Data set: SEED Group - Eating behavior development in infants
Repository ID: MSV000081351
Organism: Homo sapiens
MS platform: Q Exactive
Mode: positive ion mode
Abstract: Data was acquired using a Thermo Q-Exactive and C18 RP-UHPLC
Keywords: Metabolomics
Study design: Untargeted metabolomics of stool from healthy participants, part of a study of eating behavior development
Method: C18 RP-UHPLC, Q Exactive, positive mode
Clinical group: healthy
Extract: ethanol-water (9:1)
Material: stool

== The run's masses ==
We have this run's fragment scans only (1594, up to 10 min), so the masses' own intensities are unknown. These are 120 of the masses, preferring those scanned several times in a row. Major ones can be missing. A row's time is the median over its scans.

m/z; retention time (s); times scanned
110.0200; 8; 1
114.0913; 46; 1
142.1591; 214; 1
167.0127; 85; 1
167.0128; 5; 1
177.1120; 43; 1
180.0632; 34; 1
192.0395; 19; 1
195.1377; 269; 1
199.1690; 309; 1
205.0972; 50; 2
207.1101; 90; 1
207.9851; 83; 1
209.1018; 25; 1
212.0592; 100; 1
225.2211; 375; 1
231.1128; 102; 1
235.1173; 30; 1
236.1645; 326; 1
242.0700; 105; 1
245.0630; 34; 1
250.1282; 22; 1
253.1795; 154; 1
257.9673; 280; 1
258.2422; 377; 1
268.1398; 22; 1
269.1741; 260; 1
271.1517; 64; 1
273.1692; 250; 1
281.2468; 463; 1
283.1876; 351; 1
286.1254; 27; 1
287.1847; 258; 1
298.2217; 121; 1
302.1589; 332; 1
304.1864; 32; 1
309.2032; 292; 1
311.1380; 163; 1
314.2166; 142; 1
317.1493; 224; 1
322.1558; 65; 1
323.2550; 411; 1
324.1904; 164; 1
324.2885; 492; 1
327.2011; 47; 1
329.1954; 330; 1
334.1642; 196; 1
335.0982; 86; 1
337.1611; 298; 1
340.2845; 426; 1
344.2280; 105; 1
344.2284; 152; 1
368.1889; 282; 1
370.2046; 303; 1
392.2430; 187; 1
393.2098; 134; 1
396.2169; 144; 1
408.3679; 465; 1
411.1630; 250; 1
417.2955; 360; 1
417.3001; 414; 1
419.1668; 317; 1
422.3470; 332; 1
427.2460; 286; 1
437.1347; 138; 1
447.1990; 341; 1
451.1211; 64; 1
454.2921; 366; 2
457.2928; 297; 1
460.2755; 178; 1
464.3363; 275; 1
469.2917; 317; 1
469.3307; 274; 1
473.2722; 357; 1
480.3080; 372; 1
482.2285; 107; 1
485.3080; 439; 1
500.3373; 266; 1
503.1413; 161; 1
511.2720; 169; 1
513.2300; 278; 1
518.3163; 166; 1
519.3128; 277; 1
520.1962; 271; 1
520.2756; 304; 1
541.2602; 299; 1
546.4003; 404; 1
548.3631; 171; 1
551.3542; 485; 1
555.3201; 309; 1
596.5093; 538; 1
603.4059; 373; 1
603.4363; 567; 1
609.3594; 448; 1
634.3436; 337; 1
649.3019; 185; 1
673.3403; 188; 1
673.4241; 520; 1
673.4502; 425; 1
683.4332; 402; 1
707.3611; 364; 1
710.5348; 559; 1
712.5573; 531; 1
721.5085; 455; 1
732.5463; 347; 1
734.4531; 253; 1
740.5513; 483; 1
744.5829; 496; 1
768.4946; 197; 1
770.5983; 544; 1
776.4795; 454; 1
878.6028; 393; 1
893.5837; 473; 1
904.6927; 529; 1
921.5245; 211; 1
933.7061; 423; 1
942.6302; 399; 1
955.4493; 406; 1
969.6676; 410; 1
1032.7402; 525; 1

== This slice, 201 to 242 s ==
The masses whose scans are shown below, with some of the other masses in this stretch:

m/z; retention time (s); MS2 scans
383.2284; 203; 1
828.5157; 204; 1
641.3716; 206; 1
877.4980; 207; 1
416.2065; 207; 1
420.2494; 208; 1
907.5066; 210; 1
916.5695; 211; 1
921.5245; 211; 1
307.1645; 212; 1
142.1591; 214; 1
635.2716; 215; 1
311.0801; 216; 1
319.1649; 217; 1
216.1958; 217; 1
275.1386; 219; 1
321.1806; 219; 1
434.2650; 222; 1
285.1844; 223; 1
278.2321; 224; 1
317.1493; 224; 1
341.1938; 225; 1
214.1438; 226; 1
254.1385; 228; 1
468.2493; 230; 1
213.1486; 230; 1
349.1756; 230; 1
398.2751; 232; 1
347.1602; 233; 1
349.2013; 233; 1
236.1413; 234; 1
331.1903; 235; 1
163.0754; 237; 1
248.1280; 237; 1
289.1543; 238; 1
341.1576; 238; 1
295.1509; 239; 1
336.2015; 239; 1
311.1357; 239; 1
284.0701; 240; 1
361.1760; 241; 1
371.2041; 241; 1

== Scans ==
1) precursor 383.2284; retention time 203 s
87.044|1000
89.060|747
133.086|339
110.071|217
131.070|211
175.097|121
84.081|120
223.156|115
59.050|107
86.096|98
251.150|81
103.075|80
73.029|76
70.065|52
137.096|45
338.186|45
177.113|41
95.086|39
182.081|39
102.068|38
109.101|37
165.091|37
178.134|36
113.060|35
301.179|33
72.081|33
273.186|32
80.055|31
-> By mass alone: 131.070 C6H11O3+, 110.071 C5H8N3+, 103.075 C5H11O2+, 89.060 C4H9O2+, 87.044 C4H7O2+, 86.096 C5H12N+, 84.081 C5H10N+, 73.029 C3H5O2+, 70.065 C4H8N+, 59.050 C3H7O+. Commonly read as 110.071 (histidine immonium), 89.060 (polyethylene glycol unit), though other structures fit. Formula candidates: C18H31N4O5+, score 0.36.

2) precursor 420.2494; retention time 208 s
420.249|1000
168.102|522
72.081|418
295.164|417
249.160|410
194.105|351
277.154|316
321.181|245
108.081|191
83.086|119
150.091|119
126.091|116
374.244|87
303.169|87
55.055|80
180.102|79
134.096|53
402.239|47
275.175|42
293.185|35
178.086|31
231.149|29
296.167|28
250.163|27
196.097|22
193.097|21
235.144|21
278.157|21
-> Composition C22H34N3O5+; not identified further. Estimated probability 0.98.
Annotated peaks: 420.249 precursor; 402.239 C22H32N3O4+ (H2O lost); 374.244 C21H32N3O3+ (CH2O2 lost); 321.181 C17H25N2O4+ (C5H9NO lost); 303.169 C17H23N2O3+; 295.164 C15H23N2O4+; 293.185 C16H25N2O3+; 277.154 C15H21N2O3+; 275.175 C16H23N2O2+; 249.160 C14H21N2O2+; 231.149 C14H19N2O+; 196.097 C10H14NO3+; 194.105 C10H14N2O2+•; 193.097 C10H13N2O2+; 180.102 C10H14NO2+; 178.086 C10H12NO2+; 168.102 C9H14NO2+; 150.091 C9H12NO+; 134.096 C9H12N+; 126.091 C7H12NO+; 108.081 C7H10N+; 83.086 C6H11+; 72.081 C4H10N+; 55.055 C4H7+

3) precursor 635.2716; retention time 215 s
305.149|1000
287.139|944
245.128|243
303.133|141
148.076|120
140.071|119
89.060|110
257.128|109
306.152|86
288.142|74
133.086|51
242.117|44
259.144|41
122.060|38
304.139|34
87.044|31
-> Tentative composition C33H39N4O9+. Estimated probability 0.76. Likely class: Tetrapyrroles and derivatives.
Annotated peaks: 305.149 C16H21N2O4+; 303.133 C16H19N2O4+; 287.139 C16H19N2O3+; 259.144 C15H19N2O2+; 257.128 C15H17N2O2+; 245.128 C14H17N2O2+; 242.117 C15H16NO2+; 148.076 C9H10NO+; 140.071 C7H10NO2+

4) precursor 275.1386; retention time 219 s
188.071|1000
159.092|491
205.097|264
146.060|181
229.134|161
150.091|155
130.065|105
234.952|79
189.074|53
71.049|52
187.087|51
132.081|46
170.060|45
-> Ion C15H19N2O3+, likely [M+H]+ of C15H18N2O3; structure open. Estimated probability 0.99. Likely class: Carboxylic acids and derivatives.
Structure candidates for C15H18N2O3 [M+H]+, most likely first: 3-(1H-indol-3-yl)-2-(2-methylpropanamido)propanoic acid, CC(C)C(=O)NC(Cc1c[nH]c2ccccc12)C(=O)O, p=7%; C4:0 N-Acyl Tryptophan, CCCC(=O)NC(Cc1c[nH]c2ccccc12)C(=O)O (in silico), p=5%; none of these, p=88%
Annotated peaks: 229.134 C14H17N2O+ (CH2O2 lost); 205.097 C11H13N2O2+ (C4H6O lost); 188.071 C11H10NO2+ (C4H9NO lost); 187.087 C11H11N2O+ (C4H8O2 lost); 170.060 C11H8NO+; 159.092 C10H11N2+; 150.091 C9H12NO+; 146.060 C9H8NO+; 132.081 C9H10N+; 130.065 C9H8N+; 71.049 C4H7O+

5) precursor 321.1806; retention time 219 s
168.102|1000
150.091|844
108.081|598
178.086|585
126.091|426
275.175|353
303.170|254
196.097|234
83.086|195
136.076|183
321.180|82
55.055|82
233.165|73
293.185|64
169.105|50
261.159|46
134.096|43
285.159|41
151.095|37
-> Composition C17H25N2O4+; not identified further. Estimated probability 1.00.
Annotated peaks: 321.180 precursor; 303.170 C17H23N2O3+ (H2O lost); 293.185 C16H25N2O3+ (CO lost); 285.159 C17H21N2O2+ (2 H2O lost); 275.175 C16H23N2O2+ (CH2O2 lost); 261.159 C15H21N2O2+ (C2H4O2 lost); 233.165 C14H21N2O+ (C3H4O3 lost); 196.097 C10H14NO3+; 178.086 C10H12NO2+; 168.102 C9H14NO2+; 150.091 C9H12NO+; 136.076 C8H10NO+; 134.096 C9H12N+; 126.091 C7H12NO+; 108.081 C7H10N+; 83.086 C6H11+; 55.055 C4H7+

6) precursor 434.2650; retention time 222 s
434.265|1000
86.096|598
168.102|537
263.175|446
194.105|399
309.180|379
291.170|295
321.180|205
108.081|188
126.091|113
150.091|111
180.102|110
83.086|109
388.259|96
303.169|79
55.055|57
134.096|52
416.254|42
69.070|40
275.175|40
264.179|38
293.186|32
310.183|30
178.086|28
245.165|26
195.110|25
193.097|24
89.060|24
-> Composition C23H36N3O5+; not identified further. Estimated probability 0.98.
Annotated peaks: 434.265 precursor; 416.254 C23H34N3O4+ (H2O lost); 388.259 C22H34N3O3+ (CH2O2 lost); 321.180 C17H25N2O4+; 309.180 C16H25N2O4+; 303.169 C17H23N2O3+; 293.186 C16H25N2O3+; 291.170 C16H23N2O3+; 275.175 C16H23N2O2+; 263.175 C15H23N2O2+; 245.165 C15H21N2O+; 194.105 C10H14N2O2+•; 180.102 C10H14NO2+; 178.086 C10H12NO2+; 168.102 C9H14NO2+; 150.091 C9H12NO+; 134.096 C9H12N+; 126.091 C7H12NO+; 108.081 C7H10N+; 86.096 C5H12N+; 83.086 C6H11+; 69.070 C5H9+; 55.055 C4H7+

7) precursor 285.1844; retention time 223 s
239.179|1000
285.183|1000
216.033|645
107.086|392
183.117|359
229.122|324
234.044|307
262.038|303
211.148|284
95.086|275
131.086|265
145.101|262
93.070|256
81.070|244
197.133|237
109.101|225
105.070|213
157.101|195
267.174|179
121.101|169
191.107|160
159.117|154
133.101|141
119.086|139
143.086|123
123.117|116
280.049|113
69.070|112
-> Composition C19H25O2+; not identified further. Estimated probability 1.00.
Annotated peaks: 285.183 precursor; 267.174 C19H23O+ (H2O lost); 239.179 C18H23+ (CH2O2 lost); 229.122 C15H17O2+ (C4H8 lost); 211.148 C16H19+ (C3H6O2 lost); 197.133 C15H17+ (C4H8O2 lost); 191.107 C12H15O2+ (C7H10 lost); 183.117 C14H15+; 159.117 C12H15+; 157.101 C12H13+; 145.101 C11H13+; 143.086 C11H11+; 131.086 C10H11+; 123.117 C9H15+; 121.101 C9H13+; 119.086 C9H11+; 109.101 C8H13+; 107.086 C8H11+; 105.070 C8H9+; 95.086 C7H11+; 93.070 C7H9+; 81.070 C6H9+; 69.070 C5H9+

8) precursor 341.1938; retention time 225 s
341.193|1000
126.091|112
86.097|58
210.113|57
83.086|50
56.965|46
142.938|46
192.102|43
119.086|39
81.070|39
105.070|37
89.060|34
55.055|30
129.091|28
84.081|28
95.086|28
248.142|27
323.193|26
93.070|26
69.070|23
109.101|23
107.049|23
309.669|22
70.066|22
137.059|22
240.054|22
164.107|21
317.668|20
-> By mass alone: 129.091 C7H13O2+, 126.091 C7H12NO+, 119.086 C9H11+, 109.101 C8H13+, 105.070 C8H9+, 95.086 C7H11+, 93.070 C7H9+, 89.060 C4H9O2+, 86.097 C5H12N+, 84.081 C5H10N+, 83.086 C6H11+, 81.070 C6H9+, 70.066 C4H8N+, 69.070 C5H9+, 55.055 C4H7+. Commonly read as 89.060 (polyethylene glycol unit), 86.097 (leucine or isoleucine immonium), 84.081 (lysine or pipecolate immonium), though other structures fit.

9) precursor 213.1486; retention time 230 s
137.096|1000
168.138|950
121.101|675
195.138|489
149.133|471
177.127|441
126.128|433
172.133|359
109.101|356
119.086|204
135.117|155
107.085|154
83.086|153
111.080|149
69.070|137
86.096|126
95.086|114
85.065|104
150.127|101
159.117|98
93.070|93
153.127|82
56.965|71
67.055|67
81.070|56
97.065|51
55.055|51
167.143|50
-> Precursor loses H2O to 195.138, 2 H2O to 177.127, CH2O2 + H2O to 149.133. By mass alone: 167.143 C11H19O+, 153.127 C10H17O+, 150.127 C10H16N+, 149.133 C11H17+, 137.096 C9H13O+, 135.117 C10H15+, 121.101 C9H13+, 109.101 C8H13+, 107.085 C8H11+, 95.086 C7H11+, 93.070 C7H9+, 85.065 C5H9O+, 83.086 C6H11+, 81.070 C6H9+, 69.070 C5H9+, 67.055 C5H7+, 55.055 C4H7+.

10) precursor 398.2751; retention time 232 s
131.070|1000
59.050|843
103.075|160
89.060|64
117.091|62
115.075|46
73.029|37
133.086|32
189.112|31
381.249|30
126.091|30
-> Ion C18H40NO8+, likely [M+NH4]+ of C18H36O8; structure open. Estimated probability 0.98.
Structure candidates for C18H36O8 [M+NH4]+, most likely first: CC(O)COC(C)COC(C)COC(C)COC(C)COC(C)C(=O)O (in silico), p=20%; CC(O)COC(C)COC(C)COC(C)C(=O)OC(C)COC(C)CO, p=3%; none of these, p=77%
Annotated peaks: 131.070 C6H11O3+; 117.091 C6H13O2+; 115.075 C6H11O2+; 103.075 C5H11O2+; 89.060 C4H9O2+; 59.050 C3H7O+

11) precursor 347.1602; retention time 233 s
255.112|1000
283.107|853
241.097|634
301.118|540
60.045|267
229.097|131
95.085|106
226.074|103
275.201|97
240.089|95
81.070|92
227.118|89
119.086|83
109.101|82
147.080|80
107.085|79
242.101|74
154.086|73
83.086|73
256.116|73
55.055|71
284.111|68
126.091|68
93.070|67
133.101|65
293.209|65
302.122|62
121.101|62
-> Ion C18H23N2O5+, likely [M+H]+ of C18H22N2O5; structure open. Estimated probability 0.91.
Annotated peaks: 301.118 C16H17N2O4+ (C2H6O lost); 283.107 C16H15N2O3+; 255.112 C15H15N2O2+ (C3H8O3 lost); 241.097 C14H13N2O2+; 229.097 C13H13N2O2+; 227.118 C14H15N2O+; 226.074 C13H10N2O2+•; 154.086 C8H12NO2+; 147.080 C10H11O+; 126.091 C7H12NO+; 121.101 C9H13+; 119.086 C9H11+; 109.101 C8H13+; 107.085 C8H11+; 95.085 C7H11+; 93.070 C7H9+; 83.086 C6H11+; 81.070 C6H9+; 60.045 C2H6NO+; 55.055 C4H7+

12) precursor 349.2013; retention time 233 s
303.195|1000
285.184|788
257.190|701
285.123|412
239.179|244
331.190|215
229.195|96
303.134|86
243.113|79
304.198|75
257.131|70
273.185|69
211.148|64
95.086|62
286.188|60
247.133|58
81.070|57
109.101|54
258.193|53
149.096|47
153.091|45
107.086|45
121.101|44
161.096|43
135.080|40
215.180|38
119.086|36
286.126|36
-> Ion C20H29O5+, likely [M+H]+ of C20H28O5; structure open. Estimated probability 0.96.
Structure candidates for C20H28O5 [M+H]+, most likely first: Gibberellin A53, C=C1CC23CC1(O)CCC2C1(C)CCCC(C)(C(=O)O)C1C3C(=O)O, p=9%; C=C1CC23CC1CCC2C1(CO)CCCC(C)(C(=O)O)C1C3C(=O)O, p=7%; C=C1CC2(C=O)CC1CCC2C1(C)CCCC(C)(C(=O)O)C1C(=O)O, p=3%; none of these, p=81%
Annotated peaks: 331.190 C20H27O4+ (H2O lost); 303.195 C19H27O3+ (CH2O2 lost); 285.184 C19H25O2+ (CH2O2 + H2O lost); 273.185 C18H25O2+ (C2H4O3 lost); 257.190 C18H25O+ (C2H4O4 lost); 247.133 C15H19O3+; 239.179 C18H23+; 229.195 C17H25+; 211.148 C16H19+; 161.096 C11H13O+; 153.091 C9H13O2+; 149.096 C10H13O+; 135.080 C9H11O+; 121.101 C9H13+; 109.101 C8H13+; 107.086 C8H11+; 95.086 C7H11+; 81.070 C6H9+

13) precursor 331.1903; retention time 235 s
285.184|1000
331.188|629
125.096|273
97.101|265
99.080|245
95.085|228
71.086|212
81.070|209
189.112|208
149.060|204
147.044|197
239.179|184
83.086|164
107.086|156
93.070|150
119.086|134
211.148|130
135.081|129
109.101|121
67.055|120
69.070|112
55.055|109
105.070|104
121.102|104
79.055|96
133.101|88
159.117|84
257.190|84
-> Comes out with scan 12, and together they fit one molecule, C20H28O5, as [M+H]+ there and [M+H-H2O]+ here. The ion is then C20H27O4+.
Annotated peaks: 331.188 precursor; 285.184 C19H25O2+ (CH2O2 lost); 257.190 C18H25O+ (C2H2O3 lost); 239.179 C18H23+ (C2H4O4 lost); 211.148 C16H19+; 189.112 C9H17O4+; 159.117 C12H15+; 149.060 C9H9O2+; 147.044 C9H7O2+; 135.081 C9H11O+; 125.096 C8H13O+; 121.102 C9H13+; 119.086 C9H11+; 109.101 C8H13+; 107.086 C8H11+; 105.070 C8H9+; 99.080 C6H11O+; 97.101 C7H13+; 95.085 C7H11+; 93.070 C7H9+; 83.086 C6H11+; 81.070 C6H9+; 79.055 C6H7+; 71.086 C5H11+; 69.070 C5H9+; 67.055 C5H7+; 55.055 C4H7+

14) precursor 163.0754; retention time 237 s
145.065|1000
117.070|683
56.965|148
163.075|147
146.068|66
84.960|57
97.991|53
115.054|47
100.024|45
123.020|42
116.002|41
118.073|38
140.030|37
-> Composition C10H11O2+; not identified further. Possibly formed in the source. Estimated probability 1.00.
Annotated peaks: 163.075 precursor; 145.065 C10H9O+ (H2O lost); 117.070 C9H9+ (CH2O2 lost); 115.054 C9H7+ (CH4O2 lost)

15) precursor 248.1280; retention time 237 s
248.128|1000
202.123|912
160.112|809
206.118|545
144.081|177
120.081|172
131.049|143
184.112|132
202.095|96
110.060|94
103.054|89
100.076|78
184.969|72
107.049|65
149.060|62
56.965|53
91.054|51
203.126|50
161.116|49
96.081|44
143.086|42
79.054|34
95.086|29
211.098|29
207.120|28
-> Ion C14H18NO3+, likely [M+H]+ of C14H17NO3; structure open. Estimated probability 0.98. Likely class: Carboxylic acids and derivatives.
Structure candidates for C14H17NO3 [M+H]+, most likely first: 2-(4-oxopent-2-en-2-ylamino)-3-phenylpropanoic acid, CC(=O)C=C(C)NC(Cc1ccccc1)C(=O)O, p=44%; none of these, p=56%
Annotated peaks: 248.128 precursor; 206.118 C12H16NO2+ (C2H2O lost); 202.123 C13H16NO+ (CH2O2 lost); 184.112 C13H14N+ (CH2O2 + H2O lost); 160.112 C11H14N+ (C3H4O3 lost); 149.060 C9H9O2+ (C5H9NO lost); 144.081 C10H10N+; 143.086 C11H11+; 131.049 C9H7O+; 120.081 C8H10N+; 110.060 C6H8NO+; 107.049 C7H7O+; 103.054 C8H7+; 100.076 C5H10NO+; 96.081 C6H10N+; 91.054 C7H7+

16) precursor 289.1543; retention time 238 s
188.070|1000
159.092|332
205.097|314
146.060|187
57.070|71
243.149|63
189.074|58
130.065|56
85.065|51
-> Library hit: Trp-C5:0; C16H20N2O3; [M+H]+; OC(=O)C(Cc1c[nH]c2ccccc12)NC(=O)CCCC. Isomers are not excluded.
Annotated peaks: 243.149 C15H19N2O+ (CH2O2 lost); 205.097 C11H13N2O2+ (C5H8O lost); 188.070 C11H10NO2+; 159.092 C10H11N2+ tryptophan immonium; 146.060 C9H8NO+; 130.065 C9H8N+ indolylmethyl (quinolinium); 85.065 C5H9O+; 57.070 C4H9+

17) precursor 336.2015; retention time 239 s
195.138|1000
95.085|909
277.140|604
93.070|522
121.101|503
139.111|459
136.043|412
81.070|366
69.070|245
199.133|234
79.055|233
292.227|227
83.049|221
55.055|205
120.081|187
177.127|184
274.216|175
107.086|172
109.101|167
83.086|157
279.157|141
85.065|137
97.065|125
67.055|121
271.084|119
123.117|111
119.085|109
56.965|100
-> Ion C15H30NO7+, likely [M+NH4]+ of C15H26O7; structure open. Estimated probability 0.91.
Annotated peaks: 199.133 C11H19O3+; 195.138 C12H19O2+; 177.127 C12H17O+; 139.111 C9H15O+; 123.117 C9H15+; 121.101 C9H13+; 119.085 C9H11+; 109.101 C8H13+; 107.086 C8H11+; 97.065 C6H9O+; 95.085 C7H11+; 93.070 C7H9+; 85.065 C5H9O+; 83.086 C6H11+; 83.049 C5H7O+; 81.070 C6H9+; 79.055 C6H7+; 69.070 C5H9+; 67.055 C5H7+; 55.055 C4H7+

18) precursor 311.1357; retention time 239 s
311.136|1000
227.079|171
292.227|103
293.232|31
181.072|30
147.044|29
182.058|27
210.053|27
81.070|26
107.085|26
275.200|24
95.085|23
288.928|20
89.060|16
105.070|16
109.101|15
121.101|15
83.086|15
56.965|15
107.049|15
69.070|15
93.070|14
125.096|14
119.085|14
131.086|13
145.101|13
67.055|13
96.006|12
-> Elutes with scan 16, and together they fit one molecule, C16H20N2O3, as [M+H]+ there and [M+Na]+ here. The ion is then C16H20N2NaO3+.
Annotated peaks: 311.136 precursor; 227.079 C11H12N2NaO2+ (C5H8O lost); 210.053 C11H9NNaO2+; 182.058 C10H9NNaO+; 181.072 C9H11NO3+•; 147.044 C9H7O2+; 145.101 C11H13+; 131.086 C10H11+; 125.096 C8H13O+; 121.101 C9H13+; 119.085 C9H11+; 109.101 C8H13+; 107.085 C8H11+; 107.049 C7H7O+; 105.070 C8H9+; 96.006 C2H3NNaO2+; 95.085 C7H11+; 93.070 C7H9+; 83.086 C6H11+; 81.070 C6H9+; 69.070 C5H9+; 67.055 C5H7+

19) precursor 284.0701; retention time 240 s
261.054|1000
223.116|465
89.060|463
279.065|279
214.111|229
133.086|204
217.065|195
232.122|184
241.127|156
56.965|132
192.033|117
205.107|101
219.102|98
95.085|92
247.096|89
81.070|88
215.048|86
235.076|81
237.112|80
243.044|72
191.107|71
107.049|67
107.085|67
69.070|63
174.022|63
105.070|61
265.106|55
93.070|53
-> By mass alone: 107.085 C8H11+, 107.049 C7H7O+, 105.070 C8H9+, 95.085 C7H11+, 93.070 C7H9+, 89.060 C4H9O2+, 81.070 C6H9+, 69.070 C5H9+. Commonly read as 89.060 (polyethylene glycol unit), though other structures fit.

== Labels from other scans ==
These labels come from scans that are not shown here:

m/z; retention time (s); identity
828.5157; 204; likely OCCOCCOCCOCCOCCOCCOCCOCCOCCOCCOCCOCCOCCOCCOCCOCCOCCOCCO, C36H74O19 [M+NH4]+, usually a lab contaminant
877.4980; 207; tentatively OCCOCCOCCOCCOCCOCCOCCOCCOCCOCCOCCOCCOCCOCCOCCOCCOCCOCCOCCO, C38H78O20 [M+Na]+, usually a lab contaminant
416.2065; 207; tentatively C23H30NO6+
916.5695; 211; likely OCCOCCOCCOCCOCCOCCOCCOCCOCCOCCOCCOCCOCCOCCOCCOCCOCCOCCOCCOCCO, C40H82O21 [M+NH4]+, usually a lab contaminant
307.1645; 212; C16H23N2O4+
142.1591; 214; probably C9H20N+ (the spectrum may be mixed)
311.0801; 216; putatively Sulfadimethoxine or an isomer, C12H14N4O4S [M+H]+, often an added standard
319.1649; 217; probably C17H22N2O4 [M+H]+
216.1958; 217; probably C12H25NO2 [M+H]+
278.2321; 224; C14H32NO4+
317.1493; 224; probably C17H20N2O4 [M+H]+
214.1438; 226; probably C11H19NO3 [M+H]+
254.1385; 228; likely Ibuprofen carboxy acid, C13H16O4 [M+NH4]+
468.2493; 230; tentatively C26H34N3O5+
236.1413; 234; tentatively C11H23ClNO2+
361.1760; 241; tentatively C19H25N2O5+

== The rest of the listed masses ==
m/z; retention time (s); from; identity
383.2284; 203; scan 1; unlabelled
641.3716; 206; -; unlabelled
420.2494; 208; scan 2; C22H34N3O5+
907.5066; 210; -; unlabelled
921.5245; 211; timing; probably [M+Na]+ of the molecule that gives 916.5695 (C40H82O21), usually a lab contaminant
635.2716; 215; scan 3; tentatively C33H39N4O9+
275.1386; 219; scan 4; probably C15H18N2O3 [M+H]+
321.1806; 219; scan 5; C17H25N2O4+
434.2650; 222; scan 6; C23H36N3O5+
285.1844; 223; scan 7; C19H25O2+
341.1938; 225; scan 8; unlabelled
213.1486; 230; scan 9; unlabelled
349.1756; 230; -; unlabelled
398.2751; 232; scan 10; probably C18H36O8 [M+NH4]+
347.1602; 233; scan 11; probably C18H22N2O5 [M+H]+
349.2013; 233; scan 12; probably C20H28O5 [M+H]+
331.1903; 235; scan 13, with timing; probably [M+H-H2O]+ of the molecule that gives 349.2013 (C20H28O5)
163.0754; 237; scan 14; C10H11O2+
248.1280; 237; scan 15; probably C14H17NO3 [M+H]+
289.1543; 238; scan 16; putatively Trp-C5:0, C16H20N2O3 [M+H]+
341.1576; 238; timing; probably [M+Na]+ of the molecule that gives 336.2015 (C15H26O7)
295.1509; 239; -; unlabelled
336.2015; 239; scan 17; probably C15H26O7 [M+NH4]+
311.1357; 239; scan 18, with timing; probably [M+Na]+ of the molecule that gives 289.1543 (putatively Trp-C5:0)
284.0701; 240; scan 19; unlabelled
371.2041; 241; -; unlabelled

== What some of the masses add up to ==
- At 211 s, 2 masses probably come from one molecule, likely OCCOCCOCCOCCOCCOCCOCCOCCOCCOCCOCCOCCOCCOCCOCCOCCOCCOCCOCCOCCO (C40H82O21), usually a lab contaminant: 916.5695 [M+NH4]+ and 921.5245 [M+Na]+.
- At 233 s, 2 masses probably come from one molecule, C20H28O5: 349.2013 [M+H]+ and 331.1903 [M+H-H2O]+.
- At 238 s, 2 masses probably come from one molecule, putatively Trp-C5:0 (C16H20N2O3): 289.1543 [M+H]+ and 311.1357 [M+Na]+.
- At 239 s, 2 masses probably come from one molecule, C15H26O7: 336.2015 [M+NH4]+ and 341.1576 [M+Na]+.